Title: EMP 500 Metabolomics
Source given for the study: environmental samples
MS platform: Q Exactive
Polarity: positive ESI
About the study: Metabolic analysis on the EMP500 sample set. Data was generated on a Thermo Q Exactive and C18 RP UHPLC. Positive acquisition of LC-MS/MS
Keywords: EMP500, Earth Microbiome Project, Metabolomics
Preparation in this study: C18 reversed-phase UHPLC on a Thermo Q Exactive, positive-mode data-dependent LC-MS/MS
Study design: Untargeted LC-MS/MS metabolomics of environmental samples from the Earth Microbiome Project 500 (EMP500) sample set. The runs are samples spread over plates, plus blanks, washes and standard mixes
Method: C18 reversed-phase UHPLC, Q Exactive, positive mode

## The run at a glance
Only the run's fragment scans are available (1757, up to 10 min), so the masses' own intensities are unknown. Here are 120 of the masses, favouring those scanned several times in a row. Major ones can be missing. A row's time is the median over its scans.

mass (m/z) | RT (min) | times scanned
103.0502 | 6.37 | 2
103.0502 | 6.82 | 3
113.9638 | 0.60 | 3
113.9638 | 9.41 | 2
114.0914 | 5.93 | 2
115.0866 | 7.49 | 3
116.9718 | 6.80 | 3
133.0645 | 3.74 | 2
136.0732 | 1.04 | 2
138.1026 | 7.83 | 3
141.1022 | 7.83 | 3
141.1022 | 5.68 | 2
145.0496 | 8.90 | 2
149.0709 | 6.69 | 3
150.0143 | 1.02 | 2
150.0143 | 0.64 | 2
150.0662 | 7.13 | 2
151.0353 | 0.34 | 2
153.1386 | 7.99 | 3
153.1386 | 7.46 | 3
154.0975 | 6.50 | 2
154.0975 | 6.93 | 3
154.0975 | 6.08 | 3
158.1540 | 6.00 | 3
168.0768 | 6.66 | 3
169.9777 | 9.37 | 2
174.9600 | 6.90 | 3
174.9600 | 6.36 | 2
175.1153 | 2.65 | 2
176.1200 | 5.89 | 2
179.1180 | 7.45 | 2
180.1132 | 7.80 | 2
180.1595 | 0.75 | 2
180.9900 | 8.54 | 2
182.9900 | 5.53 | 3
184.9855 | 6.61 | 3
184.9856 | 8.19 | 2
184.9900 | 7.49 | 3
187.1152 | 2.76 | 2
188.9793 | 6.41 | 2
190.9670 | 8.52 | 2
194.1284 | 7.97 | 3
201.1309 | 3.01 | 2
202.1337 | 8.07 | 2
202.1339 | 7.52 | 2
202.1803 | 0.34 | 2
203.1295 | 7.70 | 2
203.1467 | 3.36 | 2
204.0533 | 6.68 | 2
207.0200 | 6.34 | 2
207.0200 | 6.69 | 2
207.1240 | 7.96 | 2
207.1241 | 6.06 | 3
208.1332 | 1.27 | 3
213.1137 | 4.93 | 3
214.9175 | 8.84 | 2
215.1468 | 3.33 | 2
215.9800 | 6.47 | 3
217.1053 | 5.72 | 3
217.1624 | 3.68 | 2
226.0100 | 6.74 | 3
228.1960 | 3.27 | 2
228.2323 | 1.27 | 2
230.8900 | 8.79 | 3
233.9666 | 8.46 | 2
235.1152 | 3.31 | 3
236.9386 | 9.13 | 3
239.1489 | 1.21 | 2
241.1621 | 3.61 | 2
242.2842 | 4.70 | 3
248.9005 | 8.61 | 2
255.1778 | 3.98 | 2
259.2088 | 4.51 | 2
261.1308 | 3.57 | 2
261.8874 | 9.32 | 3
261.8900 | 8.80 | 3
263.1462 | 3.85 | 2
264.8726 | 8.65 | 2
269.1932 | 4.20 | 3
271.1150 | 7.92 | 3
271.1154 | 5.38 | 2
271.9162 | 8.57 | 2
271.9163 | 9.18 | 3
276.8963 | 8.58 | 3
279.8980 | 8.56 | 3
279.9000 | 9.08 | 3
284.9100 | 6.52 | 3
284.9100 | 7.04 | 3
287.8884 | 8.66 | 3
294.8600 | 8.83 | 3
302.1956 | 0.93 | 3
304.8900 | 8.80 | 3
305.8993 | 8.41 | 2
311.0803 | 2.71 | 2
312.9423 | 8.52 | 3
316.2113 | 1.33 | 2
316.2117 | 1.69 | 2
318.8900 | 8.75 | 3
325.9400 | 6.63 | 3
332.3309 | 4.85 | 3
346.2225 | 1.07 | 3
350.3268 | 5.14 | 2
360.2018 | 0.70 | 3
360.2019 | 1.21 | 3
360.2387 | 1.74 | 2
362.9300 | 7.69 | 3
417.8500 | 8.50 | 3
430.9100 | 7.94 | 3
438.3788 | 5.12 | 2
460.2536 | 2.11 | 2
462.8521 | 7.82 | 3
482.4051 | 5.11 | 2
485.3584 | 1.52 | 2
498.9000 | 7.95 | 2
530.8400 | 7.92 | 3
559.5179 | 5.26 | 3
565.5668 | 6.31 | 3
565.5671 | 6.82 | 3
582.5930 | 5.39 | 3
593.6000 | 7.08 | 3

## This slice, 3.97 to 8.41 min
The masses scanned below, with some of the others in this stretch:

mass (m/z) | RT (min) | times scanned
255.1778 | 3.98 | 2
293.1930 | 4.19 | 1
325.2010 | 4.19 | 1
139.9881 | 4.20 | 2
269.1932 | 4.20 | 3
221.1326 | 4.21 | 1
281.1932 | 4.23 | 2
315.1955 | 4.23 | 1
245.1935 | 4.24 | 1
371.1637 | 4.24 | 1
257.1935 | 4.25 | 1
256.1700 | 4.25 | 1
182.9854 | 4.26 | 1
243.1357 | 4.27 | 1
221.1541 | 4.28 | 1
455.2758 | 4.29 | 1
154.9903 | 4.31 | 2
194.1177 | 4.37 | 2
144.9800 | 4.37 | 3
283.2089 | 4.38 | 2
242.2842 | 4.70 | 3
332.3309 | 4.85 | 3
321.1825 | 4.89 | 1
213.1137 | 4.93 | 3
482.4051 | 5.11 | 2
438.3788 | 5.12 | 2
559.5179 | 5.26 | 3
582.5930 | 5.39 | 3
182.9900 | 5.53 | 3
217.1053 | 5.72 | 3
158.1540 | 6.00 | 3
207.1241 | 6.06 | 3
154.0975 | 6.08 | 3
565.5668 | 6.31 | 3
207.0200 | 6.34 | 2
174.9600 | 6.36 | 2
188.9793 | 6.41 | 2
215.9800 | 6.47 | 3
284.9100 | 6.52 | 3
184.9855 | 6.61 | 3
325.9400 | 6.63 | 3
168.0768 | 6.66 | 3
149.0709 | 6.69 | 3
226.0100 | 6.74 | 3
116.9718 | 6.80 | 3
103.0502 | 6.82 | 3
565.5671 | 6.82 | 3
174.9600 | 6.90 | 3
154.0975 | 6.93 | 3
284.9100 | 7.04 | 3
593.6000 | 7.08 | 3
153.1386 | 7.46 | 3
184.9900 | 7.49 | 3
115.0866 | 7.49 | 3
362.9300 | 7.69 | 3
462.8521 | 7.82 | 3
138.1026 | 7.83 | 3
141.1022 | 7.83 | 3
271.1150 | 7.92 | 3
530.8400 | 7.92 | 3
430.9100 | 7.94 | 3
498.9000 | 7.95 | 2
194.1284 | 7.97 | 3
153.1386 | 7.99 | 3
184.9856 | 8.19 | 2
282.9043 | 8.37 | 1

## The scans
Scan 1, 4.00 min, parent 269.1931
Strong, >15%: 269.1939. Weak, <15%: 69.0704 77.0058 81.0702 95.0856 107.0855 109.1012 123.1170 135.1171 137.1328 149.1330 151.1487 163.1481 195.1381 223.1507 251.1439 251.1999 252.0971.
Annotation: Precursor loses C2H6O to 223.1507. Low-mass fragments fit 163.1481 C12H19+, 151.1487 C11H19+, 149.1330 C11H17+, 137.1328 C10H17+, 135.1171 C10H15+, 123.1170 C9H15+, 109.1012 C8H13+, 107.0855 C8H11+, 95.0856 C7H11+, 81.0702 C6H9+, 69.0704 C5H9+.

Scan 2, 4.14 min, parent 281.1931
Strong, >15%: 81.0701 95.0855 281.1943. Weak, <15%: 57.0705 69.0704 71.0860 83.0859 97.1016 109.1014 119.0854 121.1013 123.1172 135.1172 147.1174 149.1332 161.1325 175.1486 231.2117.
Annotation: Low-mass fragments fit 161.1325 C12H17+, 149.1332 C11H17+, 147.1174 C11H15+, 135.1172 C10H15+, 123.1172 C9H15+, 121.1013 C9H13+, 119.0854 C9H11+, 109.1014 C8H13+, 97.1016 C7H13+, 95.0855 C7H11+, 83.0859 C6H11+, 81.0701 C6H9+, 71.0860 C5H11+, 69.0704 C5H9+, 57.0705 C4H9+. Ranked ion formulas (unconfirmed): C17H29OS+ 0.28.

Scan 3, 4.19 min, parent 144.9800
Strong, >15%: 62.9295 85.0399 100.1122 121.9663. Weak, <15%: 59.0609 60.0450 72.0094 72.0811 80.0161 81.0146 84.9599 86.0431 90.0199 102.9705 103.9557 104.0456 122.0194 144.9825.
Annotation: Unknown.

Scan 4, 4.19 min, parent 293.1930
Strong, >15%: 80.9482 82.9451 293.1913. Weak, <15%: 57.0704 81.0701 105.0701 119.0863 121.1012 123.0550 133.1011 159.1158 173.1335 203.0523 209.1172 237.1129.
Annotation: Low-mass fragments fit 173.1335 C13H17+, 133.1011 C10H13+, 121.1012 C9H13+, 119.0863 C9H11+, 105.0701 C8H9+, 81.0701 C6H9+, 57.0704 C4H9+.

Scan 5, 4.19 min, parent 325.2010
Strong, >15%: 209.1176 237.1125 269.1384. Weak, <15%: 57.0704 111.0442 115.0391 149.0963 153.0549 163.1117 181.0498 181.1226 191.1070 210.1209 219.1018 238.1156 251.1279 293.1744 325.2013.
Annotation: C18H29O5+; most likely C18H28O5 as [M+H]+. No structure assigned.
Peaks:
  57.0704 = C4H9+
  111.0442 = C6H7O2+
  153.0549 = C8H9O3+
  181.0498 = C9H9O4+
  191.1070 = C12H15O2+
  209.1176 = C12H17O3+
  237.1125 = C13H17O4+ loss of C5H12O
  269.1384 = C14H21O5+ loss of C4H8
  293.1744 = C17H25O4+ loss of CH4O
  325.2013 = C18H29O5+ precursor

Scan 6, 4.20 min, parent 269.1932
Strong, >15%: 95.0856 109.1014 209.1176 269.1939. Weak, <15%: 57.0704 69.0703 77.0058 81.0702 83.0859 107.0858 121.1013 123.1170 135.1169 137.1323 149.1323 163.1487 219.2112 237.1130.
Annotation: Low-mass fragments fit 163.1487 C12H19+, 149.1323 C11H17+, 137.1323 C10H17+, 135.1169 C10H15+, 123.1170 C9H15+, 121.1013 C9H13+, 109.1014 C8H13+, 107.0858 C8H11+, 95.0856 C7H11+, 83.0859 C6H11+, 81.0702 C6H9+, 69.0703 C5H9+, 57.0704 C4H9+.

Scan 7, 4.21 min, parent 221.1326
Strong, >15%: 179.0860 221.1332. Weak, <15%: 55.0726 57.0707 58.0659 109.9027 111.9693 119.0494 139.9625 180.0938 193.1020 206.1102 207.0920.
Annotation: Best ion formula, uncertain: C17H17+.
Peaks:
  57.0707 = C4H9+
  179.0860 = C14H11+ loss of C3H6
  180.0938 = C14H12+•
  193.1020 = C15H13+ loss of C2H4
  206.1102 = C16H14+•
  221.1332 = C17H17+ precursor

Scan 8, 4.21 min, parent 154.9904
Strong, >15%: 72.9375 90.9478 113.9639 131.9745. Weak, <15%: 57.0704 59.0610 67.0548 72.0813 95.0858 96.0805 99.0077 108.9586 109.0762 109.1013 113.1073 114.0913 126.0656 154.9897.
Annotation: Likely inorganic or metal-containing ion.

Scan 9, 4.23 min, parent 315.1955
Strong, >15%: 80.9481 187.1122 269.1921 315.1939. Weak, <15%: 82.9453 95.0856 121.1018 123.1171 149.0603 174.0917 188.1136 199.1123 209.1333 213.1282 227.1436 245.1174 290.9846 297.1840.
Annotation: Tentatively CC(C)c1ccc2c(c1)C(=O)CC1C(C)(C(=O)O)CCCC21C or a related isomer (C20H26O3, [M+H]+).
Peaks:
  95.0856 = C7H11+
  121.1018 = C9H13+
  123.1171 = C9H15+
  149.0603 = C9H9O2+
  187.1122 = C13H15O+
  199.1123 = C14H15O+
  209.1333 = C16H17+
  213.1282 = C15H17O+
  227.1436 = C16H19O+ loss of C4H8O2
  297.1840 = C20H25O2+ loss of H2O
  315.1939 = C20H27O3+ precursor
Candidates for C20H26O3 [M+H]+, with the chance of each:
  CC(C)c1ccc2c(c1)C(=O)CC1C(C)(C(=O)O)CCCC21C 0.45
  CC(C)c1ccc2c(c1)C(=O)CC1C(C)(OC=O)CCCC21C 0.08
  12-Oxograndiflorenic acid, C=C1CC23CCC4C(C)(C(=O)O)CCCC4(C)C2=CC(=O)C1C3 0.06
  CC(C)c1ccc2c(c1)CC(=O)C1C(C)(C(=O)O)CCCC21C 0.05
  CC(C)c1ccc2c(c1)C(=O)CC1(C)C(C(=O)O)CCCC21C 0.04
  something else 0.32

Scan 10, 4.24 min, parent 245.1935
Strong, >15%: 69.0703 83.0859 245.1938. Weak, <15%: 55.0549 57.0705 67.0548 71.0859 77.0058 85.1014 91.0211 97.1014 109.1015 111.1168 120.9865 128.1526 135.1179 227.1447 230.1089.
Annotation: C14H29OS+; most likely C14H28OS as [M+H]+. No structure assigned.
Peaks:
  55.0549 = C4H7+
  57.0705 = C4H9+
  67.0548 = C5H7+
  69.0703 = C5H9+
  71.0859 = C5H11+
  77.0058 = C2H5OS+
  83.0859 = C6H11+
  85.1014 = C6H13+
  91.0211 = C3H7OS+
  97.1014 = C7H13+
  109.1015 = C8H13+
  111.1168 = C8H15+
  245.1938 = C14H29OS+ precursor

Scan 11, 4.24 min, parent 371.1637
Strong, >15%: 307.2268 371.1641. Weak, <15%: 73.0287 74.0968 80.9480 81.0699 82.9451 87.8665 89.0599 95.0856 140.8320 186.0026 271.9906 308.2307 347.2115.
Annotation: Low-mass fragments fit 95.0856 C7H11+, 89.0599 C4H9O2+, 81.0699 C6H9+, 74.0968 C4H12N+, 73.0287 C3H5O2+.

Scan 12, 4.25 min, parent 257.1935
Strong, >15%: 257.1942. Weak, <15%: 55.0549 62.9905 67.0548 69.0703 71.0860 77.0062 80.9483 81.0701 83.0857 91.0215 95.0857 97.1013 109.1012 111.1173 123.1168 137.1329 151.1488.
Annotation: Ranked ion formulas (unconfirmed): C15H29OS+ 0.78. If C15H29OS+: peaks explained: 151.1488 C11H19+, 137.1329 C10H17+, 123.1168 C9H15+, 111.1173 C8H15+, 109.1012 C8H13+, 97.1013 C7H13+, 95.0857 C7H11+, 91.0215 C3H7OS+, 83.0857 C6H11+, 81.0701 C6H9+, 77.0062 C2H5OS+, 71.0860 C5H11+, 69.0703 C5H9+, 67.0548 C5H7+, 62.9905 CH3OS+, 55.0549 C4H7+.

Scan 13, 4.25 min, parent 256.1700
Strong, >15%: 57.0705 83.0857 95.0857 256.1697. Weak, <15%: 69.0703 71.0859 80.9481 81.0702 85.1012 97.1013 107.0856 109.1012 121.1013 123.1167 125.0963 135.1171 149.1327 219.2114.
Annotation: Best ion formula, uncertain: C17H22NO+.
Peaks:
  57.0705 = C4H9+
  69.0703 = C5H9+
  71.0859 = C5H11+
  81.0702 = C6H9+
  83.0857 = C6H11+
  85.1012 = C6H13+
  95.0857 = C7H11+
  97.1013 = C7H13+
  107.0856 = C8H11+
  109.1012 = C8H13+
  121.1013 = C9H13+
  123.1167 = C9H15+
  125.0963 = C8H13O+
  135.1171 = C10H15+
  149.1327 = C11H17+
  256.1697 = C17H22NO+ precursor

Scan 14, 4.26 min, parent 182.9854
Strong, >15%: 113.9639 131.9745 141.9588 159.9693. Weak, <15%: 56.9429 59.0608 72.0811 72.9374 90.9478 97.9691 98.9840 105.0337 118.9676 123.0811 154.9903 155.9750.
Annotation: Likely inorganic or metal-containing ion.

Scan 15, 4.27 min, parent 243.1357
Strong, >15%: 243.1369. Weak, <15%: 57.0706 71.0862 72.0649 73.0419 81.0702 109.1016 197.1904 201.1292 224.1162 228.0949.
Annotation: Ion formula C14H20NaO2+; adduct and structure open. This ion alone may not settle the call.

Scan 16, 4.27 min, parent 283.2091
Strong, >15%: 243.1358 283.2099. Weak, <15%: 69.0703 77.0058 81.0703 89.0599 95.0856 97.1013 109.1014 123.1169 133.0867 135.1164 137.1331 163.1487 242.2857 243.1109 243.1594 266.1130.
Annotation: Low-mass fragments fit 137.1331 C10H17+, 123.1169 C9H15+, 109.1014 C8H13+, 95.0856 C7H11+, 81.0703 C6H9+, 69.0703 C5H9+.

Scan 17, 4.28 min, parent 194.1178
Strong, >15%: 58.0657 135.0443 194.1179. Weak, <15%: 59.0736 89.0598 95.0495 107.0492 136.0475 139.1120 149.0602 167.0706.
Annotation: C11H16NO2+; most likely C11H16NO2 as [M]+. No structure assigned.
Peaks:
  58.0657 = C3H8N+
  107.0492 = C7H7O+ loss of C4H9NO
  135.0443 = C8H7O2+ loss of C3H9N
  194.1179 = C11H16NO2+ precursor
Candidates for C11H16NO2 [M]+, with the chance of each:
  (4-carboxyphenyl)methyl-trimethylazanium, C[N+](C)(C)Cc1ccc(C(=O)O)cc1 0.57
  (3-carboxyphenyl)methyl-trimethylazanium, C[N+](C)(C)Cc1cccc(C(=O)O)c1 0.06
  something else 0.37

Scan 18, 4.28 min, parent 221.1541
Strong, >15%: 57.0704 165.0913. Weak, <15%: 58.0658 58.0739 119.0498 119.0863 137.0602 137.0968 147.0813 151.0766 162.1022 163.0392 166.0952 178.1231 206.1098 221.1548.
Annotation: Likely 2,6-Di-tert-butyl-1,4-benzoquinone, CC(C)(C)C1=CC(=O)C=C(C(C)(C)C)C1=O (C14H20O2, [M+H]+).
Peaks:
  57.0704 = C4H9+
  137.0602 = C8H9O2+ loss of C6H12
  137.0968 = C9H13O+ loss of C5H8O
  147.0813 = C10H11O+ loss of C4H10O
  165.0913 = C10H13O2+ loss of C4H8
  221.1548 = C14H21O2+ precursor
Candidates for C14H20O2 [M+H]+, with the chance of each:
  2,6-Di-tert-butyl-1,4-benzoquinone, CC(C)(C)C1=CC(=O)C=C(C(C)(C)C)C1=O 0.80
  CC(C)(C)C1=CC(=O)C(C(C)(C)C)=CC1=O 0.08
  something else 0.12

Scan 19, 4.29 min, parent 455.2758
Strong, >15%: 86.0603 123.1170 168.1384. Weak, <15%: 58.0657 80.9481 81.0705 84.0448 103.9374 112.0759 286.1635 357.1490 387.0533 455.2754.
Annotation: Ion formula C21H44O8P+; adduct and structure open. This scan alone may not settle the call. Some main peaks are unassigned, so the spectrum may be mixed.

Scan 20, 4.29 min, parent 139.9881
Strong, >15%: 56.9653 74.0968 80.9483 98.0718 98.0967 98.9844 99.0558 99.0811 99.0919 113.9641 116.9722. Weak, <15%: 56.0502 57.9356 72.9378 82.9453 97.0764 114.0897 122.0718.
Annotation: Likely inorganic or metal-containing ion.

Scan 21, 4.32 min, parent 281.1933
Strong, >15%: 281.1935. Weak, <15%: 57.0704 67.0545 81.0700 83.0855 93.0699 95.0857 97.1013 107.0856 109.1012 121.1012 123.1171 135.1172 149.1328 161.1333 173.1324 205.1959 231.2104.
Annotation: Low-mass fragments fit 161.1333 C12H17+, 149.1328 C11H17+, 135.1172 C10H15+, 123.1171 C9H15+, 121.1012 C9H13+, 109.1012 C8H13+, 107.0856 C8H11+, 97.1013 C7H13+, 95.0857 C7H11+, 93.0699 C7H9+, 83.0855 C6H11+, 81.0700 C6H9+, 67.0545 C5H7+, 57.0704 C4H9+. Ranked ion formulas (unconfirmed): C17H29OS+ 0.30.

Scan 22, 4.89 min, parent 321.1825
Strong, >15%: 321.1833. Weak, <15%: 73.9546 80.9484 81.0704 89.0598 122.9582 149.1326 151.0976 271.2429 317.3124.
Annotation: Best ion formula, uncertain: C17H30KO3+. This ion alone may not settle the call.

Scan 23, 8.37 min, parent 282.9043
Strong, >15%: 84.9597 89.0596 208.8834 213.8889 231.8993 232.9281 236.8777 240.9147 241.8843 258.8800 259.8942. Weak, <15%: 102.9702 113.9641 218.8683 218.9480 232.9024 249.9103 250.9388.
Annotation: Likely inorganic or metal-containing ion.

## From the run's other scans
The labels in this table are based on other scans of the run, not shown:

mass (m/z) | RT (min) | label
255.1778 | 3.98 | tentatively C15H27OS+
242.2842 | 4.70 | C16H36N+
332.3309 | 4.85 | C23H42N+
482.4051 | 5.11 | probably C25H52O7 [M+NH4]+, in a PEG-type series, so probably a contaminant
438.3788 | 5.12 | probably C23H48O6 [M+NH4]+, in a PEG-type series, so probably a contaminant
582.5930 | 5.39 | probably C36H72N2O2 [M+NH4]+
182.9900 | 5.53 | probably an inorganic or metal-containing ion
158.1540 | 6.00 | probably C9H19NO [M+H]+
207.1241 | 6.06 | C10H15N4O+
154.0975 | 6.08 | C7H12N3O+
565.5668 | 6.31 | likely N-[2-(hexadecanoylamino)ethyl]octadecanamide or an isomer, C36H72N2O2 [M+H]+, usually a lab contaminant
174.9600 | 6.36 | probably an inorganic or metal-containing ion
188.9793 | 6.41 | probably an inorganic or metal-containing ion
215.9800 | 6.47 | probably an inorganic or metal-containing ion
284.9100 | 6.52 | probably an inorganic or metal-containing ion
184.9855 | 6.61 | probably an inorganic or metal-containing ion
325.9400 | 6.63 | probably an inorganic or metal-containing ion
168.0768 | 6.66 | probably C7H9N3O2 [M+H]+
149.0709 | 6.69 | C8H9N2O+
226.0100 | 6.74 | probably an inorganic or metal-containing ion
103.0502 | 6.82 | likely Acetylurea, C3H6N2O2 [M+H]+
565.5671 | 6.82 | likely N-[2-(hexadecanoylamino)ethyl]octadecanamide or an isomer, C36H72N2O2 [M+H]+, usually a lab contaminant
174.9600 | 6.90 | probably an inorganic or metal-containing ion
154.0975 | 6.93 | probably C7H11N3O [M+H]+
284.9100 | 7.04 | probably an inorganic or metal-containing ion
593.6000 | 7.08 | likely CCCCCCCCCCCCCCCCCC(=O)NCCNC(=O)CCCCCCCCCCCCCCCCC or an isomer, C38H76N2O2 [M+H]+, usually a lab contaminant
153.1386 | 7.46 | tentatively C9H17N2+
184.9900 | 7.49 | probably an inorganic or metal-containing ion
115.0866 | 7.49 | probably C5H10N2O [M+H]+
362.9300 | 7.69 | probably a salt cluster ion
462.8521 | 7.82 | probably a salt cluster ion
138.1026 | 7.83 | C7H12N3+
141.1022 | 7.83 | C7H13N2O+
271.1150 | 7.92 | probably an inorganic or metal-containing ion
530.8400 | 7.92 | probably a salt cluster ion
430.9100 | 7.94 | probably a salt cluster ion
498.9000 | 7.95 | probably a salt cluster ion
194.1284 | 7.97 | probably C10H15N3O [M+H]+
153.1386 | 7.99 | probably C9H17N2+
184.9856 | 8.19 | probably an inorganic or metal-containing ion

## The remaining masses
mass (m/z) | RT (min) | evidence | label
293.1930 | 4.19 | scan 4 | unassigned
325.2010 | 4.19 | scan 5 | probably C18H28O5 [M+H]+
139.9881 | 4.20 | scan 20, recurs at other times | probably an inorganic or metal-containing ion (perhaps background, or a peak's tail)
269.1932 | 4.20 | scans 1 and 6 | unassigned
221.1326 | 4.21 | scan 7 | tentatively C17H17+
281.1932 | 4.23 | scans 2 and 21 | unassigned
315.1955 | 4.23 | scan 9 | tentatively CC(C)c1ccc2c(c1)C(=O)CC1C(C)(C(=O)O)CCCC21C or an isomer, C20H26O3 [M+H]+
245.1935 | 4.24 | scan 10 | probably C14H28OS [M+H]+
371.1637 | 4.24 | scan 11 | unassigned
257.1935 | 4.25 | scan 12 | unassigned
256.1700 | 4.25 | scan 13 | tentatively C17H22NO+
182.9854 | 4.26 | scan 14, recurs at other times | probably an inorganic or metal-containing ion (perhaps background, or a peak's tail)
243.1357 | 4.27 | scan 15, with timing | probably [M+Na]+ of the molecule that gives 221.1541 (likely 2,6-Di-tert-butyl-1,4-benzoquinone), usually a lab contaminant
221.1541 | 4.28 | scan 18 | likely 2,6-Di-tert-butyl-1,4-benzoquinone, C14H20O2 [M+H]+, usually a lab contaminant
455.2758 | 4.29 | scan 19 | probably C21H44O8P+ (the spectrum may be mixed)
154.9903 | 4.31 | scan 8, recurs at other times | probably an inorganic or metal-containing ion (perhaps background, or a peak's tail)
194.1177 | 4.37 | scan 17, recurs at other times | probably C11H16NO2 [M]+ (perhaps background, or a peak's tail)
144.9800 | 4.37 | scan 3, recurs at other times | unassigned (perhaps background, or a peak's tail)
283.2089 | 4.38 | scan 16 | unassigned
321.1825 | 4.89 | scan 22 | tentatively C17H30KO3+
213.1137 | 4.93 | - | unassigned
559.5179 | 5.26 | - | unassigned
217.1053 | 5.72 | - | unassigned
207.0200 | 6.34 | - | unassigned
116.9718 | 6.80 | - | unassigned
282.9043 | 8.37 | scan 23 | probably an inorganic or metal-containing ion

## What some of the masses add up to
- At 4.28 min, 2 masses probably come from one molecule, likely 2,6-Di-tert-butyl-1,4-benzoquinone (C14H20O2), usually a lab contaminant: 221.1541 [M+H]+ and 243.1357 [M+Na]+.